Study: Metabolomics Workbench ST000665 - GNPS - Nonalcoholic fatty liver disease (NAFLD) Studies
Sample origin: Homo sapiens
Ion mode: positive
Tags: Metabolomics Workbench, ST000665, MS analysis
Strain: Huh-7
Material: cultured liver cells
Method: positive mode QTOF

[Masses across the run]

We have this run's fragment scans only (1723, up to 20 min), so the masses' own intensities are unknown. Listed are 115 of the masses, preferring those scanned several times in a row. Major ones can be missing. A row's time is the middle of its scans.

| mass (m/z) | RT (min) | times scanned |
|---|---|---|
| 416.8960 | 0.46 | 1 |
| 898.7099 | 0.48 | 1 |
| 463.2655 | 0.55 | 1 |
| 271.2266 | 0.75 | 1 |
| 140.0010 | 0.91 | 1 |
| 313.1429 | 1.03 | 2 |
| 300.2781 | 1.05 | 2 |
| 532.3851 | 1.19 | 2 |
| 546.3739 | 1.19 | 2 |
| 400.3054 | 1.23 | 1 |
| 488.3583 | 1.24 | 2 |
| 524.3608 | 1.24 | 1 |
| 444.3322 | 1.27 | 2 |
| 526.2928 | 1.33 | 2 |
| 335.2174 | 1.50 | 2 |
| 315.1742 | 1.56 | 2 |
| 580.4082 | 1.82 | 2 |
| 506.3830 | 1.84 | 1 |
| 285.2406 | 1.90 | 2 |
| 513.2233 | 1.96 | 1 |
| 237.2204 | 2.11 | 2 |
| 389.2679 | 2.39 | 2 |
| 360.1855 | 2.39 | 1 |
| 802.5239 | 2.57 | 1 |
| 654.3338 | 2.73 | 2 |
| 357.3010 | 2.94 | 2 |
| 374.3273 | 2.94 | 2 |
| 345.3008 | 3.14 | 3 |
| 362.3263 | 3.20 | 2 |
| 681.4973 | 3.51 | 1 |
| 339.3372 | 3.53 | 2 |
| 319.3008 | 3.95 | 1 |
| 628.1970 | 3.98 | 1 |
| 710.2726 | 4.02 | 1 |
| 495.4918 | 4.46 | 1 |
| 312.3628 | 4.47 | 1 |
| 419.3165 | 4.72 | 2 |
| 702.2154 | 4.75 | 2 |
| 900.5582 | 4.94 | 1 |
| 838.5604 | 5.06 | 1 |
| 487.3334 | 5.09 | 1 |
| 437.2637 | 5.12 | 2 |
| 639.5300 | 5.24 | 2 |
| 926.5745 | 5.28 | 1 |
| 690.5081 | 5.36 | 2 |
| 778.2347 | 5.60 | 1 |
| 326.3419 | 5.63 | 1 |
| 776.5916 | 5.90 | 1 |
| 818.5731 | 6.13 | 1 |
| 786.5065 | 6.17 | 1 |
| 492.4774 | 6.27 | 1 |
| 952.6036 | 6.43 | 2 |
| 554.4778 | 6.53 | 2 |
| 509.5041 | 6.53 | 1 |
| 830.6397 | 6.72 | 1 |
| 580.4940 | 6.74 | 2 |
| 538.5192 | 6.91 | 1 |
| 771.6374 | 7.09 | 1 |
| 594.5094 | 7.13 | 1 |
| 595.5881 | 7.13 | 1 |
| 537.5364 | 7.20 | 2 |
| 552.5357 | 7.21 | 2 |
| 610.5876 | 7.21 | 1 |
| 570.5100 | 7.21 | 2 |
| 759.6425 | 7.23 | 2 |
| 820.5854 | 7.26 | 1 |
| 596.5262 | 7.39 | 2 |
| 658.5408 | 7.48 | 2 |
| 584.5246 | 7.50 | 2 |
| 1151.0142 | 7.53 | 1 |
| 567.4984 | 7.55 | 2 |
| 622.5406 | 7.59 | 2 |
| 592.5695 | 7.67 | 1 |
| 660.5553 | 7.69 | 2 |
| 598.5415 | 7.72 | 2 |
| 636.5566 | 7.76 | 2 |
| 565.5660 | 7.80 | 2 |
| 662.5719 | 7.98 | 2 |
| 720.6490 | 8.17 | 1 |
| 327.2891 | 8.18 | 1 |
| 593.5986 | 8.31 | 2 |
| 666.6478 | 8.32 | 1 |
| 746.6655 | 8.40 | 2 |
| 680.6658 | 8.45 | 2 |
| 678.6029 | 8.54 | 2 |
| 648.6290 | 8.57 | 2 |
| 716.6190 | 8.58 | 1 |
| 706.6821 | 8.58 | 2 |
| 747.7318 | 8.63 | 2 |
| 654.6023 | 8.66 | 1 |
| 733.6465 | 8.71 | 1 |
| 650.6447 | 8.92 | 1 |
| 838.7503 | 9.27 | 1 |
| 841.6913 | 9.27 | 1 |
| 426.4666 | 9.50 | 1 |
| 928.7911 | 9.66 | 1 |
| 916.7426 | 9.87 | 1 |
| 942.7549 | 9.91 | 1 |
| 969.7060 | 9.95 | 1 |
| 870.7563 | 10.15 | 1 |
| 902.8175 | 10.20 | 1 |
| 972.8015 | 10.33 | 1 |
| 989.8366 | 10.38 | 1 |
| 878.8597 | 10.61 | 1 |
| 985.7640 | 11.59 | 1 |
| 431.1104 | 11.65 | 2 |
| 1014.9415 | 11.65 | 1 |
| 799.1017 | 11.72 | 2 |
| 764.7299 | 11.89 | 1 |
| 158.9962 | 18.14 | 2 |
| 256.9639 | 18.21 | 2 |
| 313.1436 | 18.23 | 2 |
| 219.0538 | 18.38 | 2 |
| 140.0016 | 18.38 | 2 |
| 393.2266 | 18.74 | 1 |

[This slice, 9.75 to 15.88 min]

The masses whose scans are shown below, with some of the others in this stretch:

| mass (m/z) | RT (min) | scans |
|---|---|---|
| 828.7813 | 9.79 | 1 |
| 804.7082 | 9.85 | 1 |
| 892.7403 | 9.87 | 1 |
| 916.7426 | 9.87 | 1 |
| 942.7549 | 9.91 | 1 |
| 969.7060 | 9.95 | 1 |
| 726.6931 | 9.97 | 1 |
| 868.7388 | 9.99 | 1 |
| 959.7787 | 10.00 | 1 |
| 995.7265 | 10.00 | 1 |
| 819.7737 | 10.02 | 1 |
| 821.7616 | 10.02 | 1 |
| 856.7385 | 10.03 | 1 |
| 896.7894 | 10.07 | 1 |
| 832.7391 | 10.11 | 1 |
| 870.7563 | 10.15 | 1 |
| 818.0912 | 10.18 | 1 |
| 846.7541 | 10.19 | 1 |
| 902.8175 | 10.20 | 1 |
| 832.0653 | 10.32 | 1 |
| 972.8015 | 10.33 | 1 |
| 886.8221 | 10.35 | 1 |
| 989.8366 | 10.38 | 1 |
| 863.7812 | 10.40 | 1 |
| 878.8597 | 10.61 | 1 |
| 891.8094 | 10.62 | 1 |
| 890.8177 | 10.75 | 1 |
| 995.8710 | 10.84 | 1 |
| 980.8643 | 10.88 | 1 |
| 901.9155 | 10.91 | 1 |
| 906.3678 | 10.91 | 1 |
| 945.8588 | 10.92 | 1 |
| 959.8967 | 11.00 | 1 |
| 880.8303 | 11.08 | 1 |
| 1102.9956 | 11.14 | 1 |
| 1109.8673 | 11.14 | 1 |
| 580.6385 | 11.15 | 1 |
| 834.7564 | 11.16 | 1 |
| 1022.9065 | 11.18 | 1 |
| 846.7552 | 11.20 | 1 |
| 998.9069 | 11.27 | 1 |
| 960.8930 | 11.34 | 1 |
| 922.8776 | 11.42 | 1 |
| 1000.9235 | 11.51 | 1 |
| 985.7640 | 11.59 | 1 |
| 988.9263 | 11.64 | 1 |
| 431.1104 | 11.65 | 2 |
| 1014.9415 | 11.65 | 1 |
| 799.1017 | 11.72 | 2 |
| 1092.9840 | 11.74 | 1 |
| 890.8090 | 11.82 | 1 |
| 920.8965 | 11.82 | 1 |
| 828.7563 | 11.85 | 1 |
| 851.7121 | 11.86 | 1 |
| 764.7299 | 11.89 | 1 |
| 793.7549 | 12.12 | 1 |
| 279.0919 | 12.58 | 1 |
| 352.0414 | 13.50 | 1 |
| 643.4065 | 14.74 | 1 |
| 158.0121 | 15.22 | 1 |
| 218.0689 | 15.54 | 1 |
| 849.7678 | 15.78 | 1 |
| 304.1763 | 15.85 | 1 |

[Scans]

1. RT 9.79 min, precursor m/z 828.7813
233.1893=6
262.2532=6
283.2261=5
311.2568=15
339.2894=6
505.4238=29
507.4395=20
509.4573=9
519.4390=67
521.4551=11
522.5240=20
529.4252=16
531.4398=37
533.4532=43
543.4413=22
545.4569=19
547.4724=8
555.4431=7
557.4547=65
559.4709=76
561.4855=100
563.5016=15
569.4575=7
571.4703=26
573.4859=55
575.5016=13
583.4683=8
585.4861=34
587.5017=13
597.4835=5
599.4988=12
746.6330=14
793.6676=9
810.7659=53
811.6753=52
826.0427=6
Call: C54H102NO4+; most likely C54H101NO4 as [M+H]+. No structure assigned.
Fragment ions:
  233.1893 C16H25O+
  262.2532 C18H32N+
  283.2261 C17H31O3+
  311.2568 C19H35O3+
  339.2894 C21H39O3+
  505.4238 C32H57O4+
  507.4395 C32H59O4+
  509.4573 C32H61O4+
  519.4390 C33H59O4+
  521.4551 C33H61O4+
  522.5240 C34H68NO2+
  531.4398 C34H59O4+
  545.4569 C35H61O4+
  547.4724 C35H63O4+
  559.4709 C36H63O4+
  561.4855 C36H65O4+
  563.5016 C36H67O4+
  573.4859 C37H65O4+
  575.5016 C37H67O4+
  587.5017 C38H67O4+
Candidates for C54H101NO4 [M+H]+, with the chance of each:
  10% CCCCCCCCC=CCCCCCCCC(=O)NC(COC(=O)CCCCCCCC=CCCCCCCCC)C(O)C=CCCCCCCCCCCCCC
  90% something else

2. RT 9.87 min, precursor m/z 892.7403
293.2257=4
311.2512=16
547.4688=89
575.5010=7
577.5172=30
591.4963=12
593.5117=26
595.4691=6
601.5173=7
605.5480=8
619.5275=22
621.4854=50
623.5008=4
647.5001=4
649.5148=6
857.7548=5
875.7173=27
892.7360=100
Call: Lipid: TG 54:8 (C57H94O6, [M+NH4]+).
Fragment ions:
  293.2257 C22H29+
  575.5010 C37H67O4+
  577.5172 C37H69O4+
  591.4963 C37H67O5+
  593.5117 C37H69O5+
  601.5173 C39H69O4+
  605.5480 C39H73O4+
  619.5275 C39H71O5+
  621.4854 C41H65O4+
  623.5008 C41H67O4+
  875.7173 C57H95O6+ (loss of NH3)
  892.7360 C57H98NO6+ precursor

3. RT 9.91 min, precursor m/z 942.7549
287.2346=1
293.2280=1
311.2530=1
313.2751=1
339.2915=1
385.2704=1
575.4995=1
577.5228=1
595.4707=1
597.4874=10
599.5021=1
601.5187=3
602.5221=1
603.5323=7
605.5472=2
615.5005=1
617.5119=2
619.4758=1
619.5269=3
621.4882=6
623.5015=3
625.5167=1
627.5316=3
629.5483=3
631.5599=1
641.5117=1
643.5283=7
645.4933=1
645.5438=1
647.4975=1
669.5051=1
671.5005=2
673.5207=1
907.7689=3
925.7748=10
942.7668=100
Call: [M+NH4]+ of TG 58:11, C61H96O6 (rule-based lipid annotation).
Fragment ions:
  293.2280 C22H29+
  313.2751 C19H37O3+
  339.2915 C21H39O3+
  595.4707 C39H63O4+
  597.4874 C39H65O4+
  599.5021 C39H67O4+
  601.5187 C39H69O4+
  603.5323 C39H71O4+
  615.5005 C39H67O5+
  617.5119 C39H69O5+
  619.4758 C41H63O4+
  621.4882 C41H65O4+
  623.5015 C41H67O4+
  625.5167 C41H69O4+
  629.5483 C41H73O4+
  641.5117 C41H69O5+
  643.5283 C41H71O5+
  645.4933 C43H65O4+
  645.5438 C41H73O5+
  671.5005 C45H67O4+
  673.5207 C45H69O4+
  942.7668 C61H100NO6+ precursor

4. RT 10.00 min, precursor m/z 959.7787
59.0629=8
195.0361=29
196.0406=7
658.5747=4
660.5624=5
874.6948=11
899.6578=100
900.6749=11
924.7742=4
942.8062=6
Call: Tentative composition C61H103N2O6+. This ion alone may not settle the call.

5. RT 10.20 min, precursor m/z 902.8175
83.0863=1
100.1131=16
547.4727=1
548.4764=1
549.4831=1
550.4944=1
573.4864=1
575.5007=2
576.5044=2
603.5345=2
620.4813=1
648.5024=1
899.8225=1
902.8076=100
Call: By mass alone: 100.1131 C6H14N+, 83.0863 C6H11+. No formula scored well. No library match.

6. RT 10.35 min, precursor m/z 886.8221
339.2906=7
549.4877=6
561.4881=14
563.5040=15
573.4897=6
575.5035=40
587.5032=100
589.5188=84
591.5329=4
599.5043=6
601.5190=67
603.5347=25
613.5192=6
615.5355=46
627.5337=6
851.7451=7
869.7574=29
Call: No formula scored well. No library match. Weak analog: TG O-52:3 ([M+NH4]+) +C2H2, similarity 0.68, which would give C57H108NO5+.

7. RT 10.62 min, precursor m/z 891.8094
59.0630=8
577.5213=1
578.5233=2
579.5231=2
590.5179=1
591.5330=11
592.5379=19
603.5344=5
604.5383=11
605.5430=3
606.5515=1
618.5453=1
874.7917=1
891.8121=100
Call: Tentative composition C55H107N2O6+. This ion alone may not settle the call.

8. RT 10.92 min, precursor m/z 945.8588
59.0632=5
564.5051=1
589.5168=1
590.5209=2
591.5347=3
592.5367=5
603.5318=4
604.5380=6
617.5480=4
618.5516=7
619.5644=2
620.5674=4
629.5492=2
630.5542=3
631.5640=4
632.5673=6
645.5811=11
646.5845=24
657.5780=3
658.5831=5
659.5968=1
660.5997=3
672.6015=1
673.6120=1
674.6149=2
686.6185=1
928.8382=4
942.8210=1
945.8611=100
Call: Tentative composition C59H113N2O6+. This ion alone may not settle the call.
Fragment ions:
  603.5318 C34H71N2O6+
  657.5780 C38H77N2O6+
  928.8382 C59H110NO6+ (loss of NH3)
  945.8611 C59H113N2O6+ precursor

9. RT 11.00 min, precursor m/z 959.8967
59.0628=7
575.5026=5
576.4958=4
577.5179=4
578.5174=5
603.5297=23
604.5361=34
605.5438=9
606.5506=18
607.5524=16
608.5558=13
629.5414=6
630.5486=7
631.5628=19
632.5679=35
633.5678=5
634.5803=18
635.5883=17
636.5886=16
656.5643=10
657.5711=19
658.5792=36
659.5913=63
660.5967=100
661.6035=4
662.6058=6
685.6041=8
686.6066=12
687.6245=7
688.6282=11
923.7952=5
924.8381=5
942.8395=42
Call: Tentative composition C62H119O6+.

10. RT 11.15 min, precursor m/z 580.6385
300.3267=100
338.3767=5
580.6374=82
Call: Tentative composition C39H82NO+.
Fragment ions:
  300.3267 C19H42NO+
  338.3767 C23H48N+
  580.6374 C39H82NO+ precursor

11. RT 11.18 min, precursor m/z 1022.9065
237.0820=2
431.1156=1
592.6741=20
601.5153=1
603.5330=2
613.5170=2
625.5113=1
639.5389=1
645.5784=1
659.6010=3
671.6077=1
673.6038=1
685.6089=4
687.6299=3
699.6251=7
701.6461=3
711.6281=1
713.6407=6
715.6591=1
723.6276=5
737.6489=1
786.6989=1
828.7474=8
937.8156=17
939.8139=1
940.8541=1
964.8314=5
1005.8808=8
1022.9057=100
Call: Tentative composition C66H120NO6+.
Fragment ions:
  592.6741 C41H86N+
  603.5330 C39H71O4+
  613.5170 C40H69O4+
  639.5389 C42H71O4+
  659.6010 C43H79O4+
  687.6299 C45H83O4+
  701.6461 C46H85O4+
  711.6281 C47H83O4+
  715.6591 C47H87O4+
  723.6276 C48H83O4+
  737.6489 C49H85O4+
  786.6989 C50H92NO5+
  828.7474 C53H98NO5+
  937.8156 C60H107NO6+•
  940.8541 C64H110NO3+
  964.8314 C62H110NO6+ (loss of C4H10)
  1005.8808 C66H117O6+ (loss of NH3)
  1022.9057 C66H120NO6+ precursor

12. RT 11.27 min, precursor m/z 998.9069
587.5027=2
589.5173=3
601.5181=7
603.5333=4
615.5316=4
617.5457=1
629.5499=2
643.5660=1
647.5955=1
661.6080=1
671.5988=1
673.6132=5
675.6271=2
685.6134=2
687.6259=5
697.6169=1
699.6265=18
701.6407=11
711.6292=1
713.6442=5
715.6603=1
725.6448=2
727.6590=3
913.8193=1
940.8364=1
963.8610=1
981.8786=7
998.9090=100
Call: Tentative composition C64H120NO6+.
Fragment ions:
  587.5027 C38H67O4+
  589.5173 C38H69O4+
  601.5181 C39H69O4+
  603.5333 C39H71O4+
  629.5499 C41H73O4+
  643.5660 C42H75O4+
  647.5955 C42H79O4+
  671.5988 C44H79O4+
  673.6132 C44H81O4+
  675.6271 C44H83O4+
  685.6134 C45H81O4+
  687.6259 C45H83O4+
  697.6169 C46H81O4+
  699.6265 C46H83O4+
  711.6292 C47H83O4+
  713.6442 C47H85O4+
  715.6603 C47H87O4+
  725.6448 C48H85O4+
  727.6590 C48H87O4+
  913.8193 C59H109O6+ (loss of C5H11N)
  940.8364 C60H110NO6+ (loss of C4H10)
  998.9090 C64H120NO6+ precursor

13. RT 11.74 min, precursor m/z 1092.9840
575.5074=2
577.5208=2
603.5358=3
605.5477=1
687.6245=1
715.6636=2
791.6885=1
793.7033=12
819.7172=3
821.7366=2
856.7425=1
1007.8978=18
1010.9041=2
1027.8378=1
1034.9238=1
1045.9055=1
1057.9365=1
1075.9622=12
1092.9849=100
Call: C71H130NO6+; most likely C71H126O6 as [M+NH4]+. No structure assigned. This scan alone may not settle the call.
Fragment ions:
  603.5358 C39H71O4+
  605.5477 C39H73O4+
  715.6636 C47H87O4+
  791.6885 C53H91O4+
  793.7033 C53H93O4+
  819.7172 C54H93NO4+•
  821.7366 C55H97O4+
  856.7425 C54H98NO6+
  1007.8978 C66H119O6+ (loss of C5H11N)
  1075.9622 C71H127O6+ (loss of NH3)
  1092.9849 C71H130NO6+ precursor

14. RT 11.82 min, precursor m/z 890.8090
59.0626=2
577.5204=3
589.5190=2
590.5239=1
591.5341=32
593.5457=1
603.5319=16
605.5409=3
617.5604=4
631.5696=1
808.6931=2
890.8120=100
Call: Tentative composition C56H106NO6+.

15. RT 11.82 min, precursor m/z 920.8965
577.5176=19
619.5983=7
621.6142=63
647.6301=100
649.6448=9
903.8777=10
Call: No formula scored well. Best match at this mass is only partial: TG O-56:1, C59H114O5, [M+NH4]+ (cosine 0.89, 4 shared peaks).

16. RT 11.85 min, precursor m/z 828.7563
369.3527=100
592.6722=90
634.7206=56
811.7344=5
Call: Tentative composition C57H98NO2+. This scan alone may not settle the call.

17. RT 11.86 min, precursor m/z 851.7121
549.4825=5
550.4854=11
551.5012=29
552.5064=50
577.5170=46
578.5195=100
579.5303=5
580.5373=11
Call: Tentative composition C53H96NaO6+. This ion alone may not settle the call.

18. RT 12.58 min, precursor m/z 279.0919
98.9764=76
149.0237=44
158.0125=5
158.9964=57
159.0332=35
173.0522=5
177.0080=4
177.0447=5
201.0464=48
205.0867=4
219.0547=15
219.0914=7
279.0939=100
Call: Likely metal adduct ion.

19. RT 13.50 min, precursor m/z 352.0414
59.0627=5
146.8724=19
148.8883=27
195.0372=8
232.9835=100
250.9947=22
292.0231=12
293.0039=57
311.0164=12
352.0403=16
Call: No formula scored well. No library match.

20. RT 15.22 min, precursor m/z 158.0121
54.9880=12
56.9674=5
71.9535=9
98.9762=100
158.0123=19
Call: Likely inorganic or metal-containing ion.

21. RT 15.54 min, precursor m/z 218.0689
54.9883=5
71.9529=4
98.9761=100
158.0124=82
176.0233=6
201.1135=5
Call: Reads as calcium adduct ion (CaC7H16NO4+).

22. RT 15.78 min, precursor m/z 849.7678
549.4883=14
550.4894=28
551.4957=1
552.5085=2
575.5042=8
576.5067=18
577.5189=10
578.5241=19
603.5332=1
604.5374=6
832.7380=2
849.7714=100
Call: Tentative composition C53H102NO6+. The selected precursor is its M+1 isotope peak.

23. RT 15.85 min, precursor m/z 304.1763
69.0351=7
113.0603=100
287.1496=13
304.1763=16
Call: [M+NH4]+ of C14H22O6; a weak lead is C=C(C)C(=O)OCCOCCOCCOC(=O)C(=C)C or something close to it.
Fragment ions:
  113.0603 C6H9O2+
  287.1496 C14H23O6+ (loss of NH3)
  304.1763 C14H26NO6+ precursor
Candidates for C14H22O6 [M+NH4]+, with the chance of each:
  47% C=C(C)C(=O)OCCOCCOCCOC(=O)C(=C)C
  53% something else

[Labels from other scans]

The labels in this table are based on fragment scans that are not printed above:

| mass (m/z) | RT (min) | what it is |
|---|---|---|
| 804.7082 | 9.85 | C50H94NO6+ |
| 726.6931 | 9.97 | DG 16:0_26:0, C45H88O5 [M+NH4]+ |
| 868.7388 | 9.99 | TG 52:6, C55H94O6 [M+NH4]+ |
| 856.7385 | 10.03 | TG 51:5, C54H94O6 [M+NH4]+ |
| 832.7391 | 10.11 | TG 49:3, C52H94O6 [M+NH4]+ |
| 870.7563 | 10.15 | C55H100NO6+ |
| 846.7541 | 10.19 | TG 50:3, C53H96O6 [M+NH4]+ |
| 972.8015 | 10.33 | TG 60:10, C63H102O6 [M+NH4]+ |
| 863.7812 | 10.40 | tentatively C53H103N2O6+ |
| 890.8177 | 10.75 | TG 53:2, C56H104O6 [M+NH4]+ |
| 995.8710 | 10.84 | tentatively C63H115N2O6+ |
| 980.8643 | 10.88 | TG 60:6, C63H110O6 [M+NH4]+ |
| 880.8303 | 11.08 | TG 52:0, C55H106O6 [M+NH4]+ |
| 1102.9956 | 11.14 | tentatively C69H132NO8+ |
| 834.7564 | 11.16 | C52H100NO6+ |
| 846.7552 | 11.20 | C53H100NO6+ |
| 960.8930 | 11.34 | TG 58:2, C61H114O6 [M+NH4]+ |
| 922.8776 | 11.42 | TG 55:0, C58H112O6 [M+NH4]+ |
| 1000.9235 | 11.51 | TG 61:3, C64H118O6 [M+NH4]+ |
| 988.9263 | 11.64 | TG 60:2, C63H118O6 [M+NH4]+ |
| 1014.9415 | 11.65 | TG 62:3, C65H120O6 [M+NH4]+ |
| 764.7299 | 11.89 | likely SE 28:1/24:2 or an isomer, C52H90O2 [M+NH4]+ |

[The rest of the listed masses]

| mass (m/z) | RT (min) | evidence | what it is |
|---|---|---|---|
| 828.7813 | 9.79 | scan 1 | probably C54H101NO4 [M+H]+ |
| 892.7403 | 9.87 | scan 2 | TG 54:8, C57H94O6 [M+NH4]+ |
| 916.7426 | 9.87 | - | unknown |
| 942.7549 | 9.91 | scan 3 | TG 58:11, C61H96O6 [M+NH4]+ |
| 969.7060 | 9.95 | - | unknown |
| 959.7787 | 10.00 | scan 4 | tentatively C61H103N2O6+ |
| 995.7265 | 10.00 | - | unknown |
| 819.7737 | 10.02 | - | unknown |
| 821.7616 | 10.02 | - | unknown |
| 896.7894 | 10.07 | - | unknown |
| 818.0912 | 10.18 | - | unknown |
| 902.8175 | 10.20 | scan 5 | unknown |
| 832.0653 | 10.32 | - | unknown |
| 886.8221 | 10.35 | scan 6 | unknown |
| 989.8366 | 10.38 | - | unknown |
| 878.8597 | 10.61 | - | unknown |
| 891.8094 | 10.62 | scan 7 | tentatively C55H107N2O6+ |
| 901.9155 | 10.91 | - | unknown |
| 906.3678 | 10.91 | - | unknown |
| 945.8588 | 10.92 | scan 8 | tentatively C59H113N2O6+ |
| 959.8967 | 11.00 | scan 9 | tentatively C62H119O6+ |
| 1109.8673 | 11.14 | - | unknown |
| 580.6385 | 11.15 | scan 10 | tentatively C39H82NO+ |
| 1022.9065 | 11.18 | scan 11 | tentatively C66H120NO6+ |
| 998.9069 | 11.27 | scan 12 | tentatively C64H120NO6+ |
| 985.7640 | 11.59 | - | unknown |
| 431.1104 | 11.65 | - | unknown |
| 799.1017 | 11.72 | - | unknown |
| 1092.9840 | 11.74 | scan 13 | probably C71H126O6 [M+NH4]+ |
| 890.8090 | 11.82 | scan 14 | perhaps an isotope peak of C56H106NO6+ |
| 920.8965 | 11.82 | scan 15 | unknown |
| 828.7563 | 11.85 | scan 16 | tentatively C57H98NO2+ |
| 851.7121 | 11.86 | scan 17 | tentatively C53H96NaO6+ |
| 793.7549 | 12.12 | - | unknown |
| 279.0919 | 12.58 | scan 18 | probably a metal adduct ion |
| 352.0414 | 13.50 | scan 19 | unknown |
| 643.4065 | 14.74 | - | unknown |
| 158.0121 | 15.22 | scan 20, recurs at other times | probably an inorganic or metal-containing ion (perhaps background, or a peak's tail) |
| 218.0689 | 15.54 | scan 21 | probably a calcium adduct ion |
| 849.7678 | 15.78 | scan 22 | perhaps an isotope peak of C53H102NO6+ |
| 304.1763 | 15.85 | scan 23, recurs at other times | tentatively C=C(C)C(=O)OCCOCCOCCOC(=O)C(=C)C or an isomer, C14H22O6 [M+NH4]+, usually a lab contaminant (perhaps background, or a peak's tail) |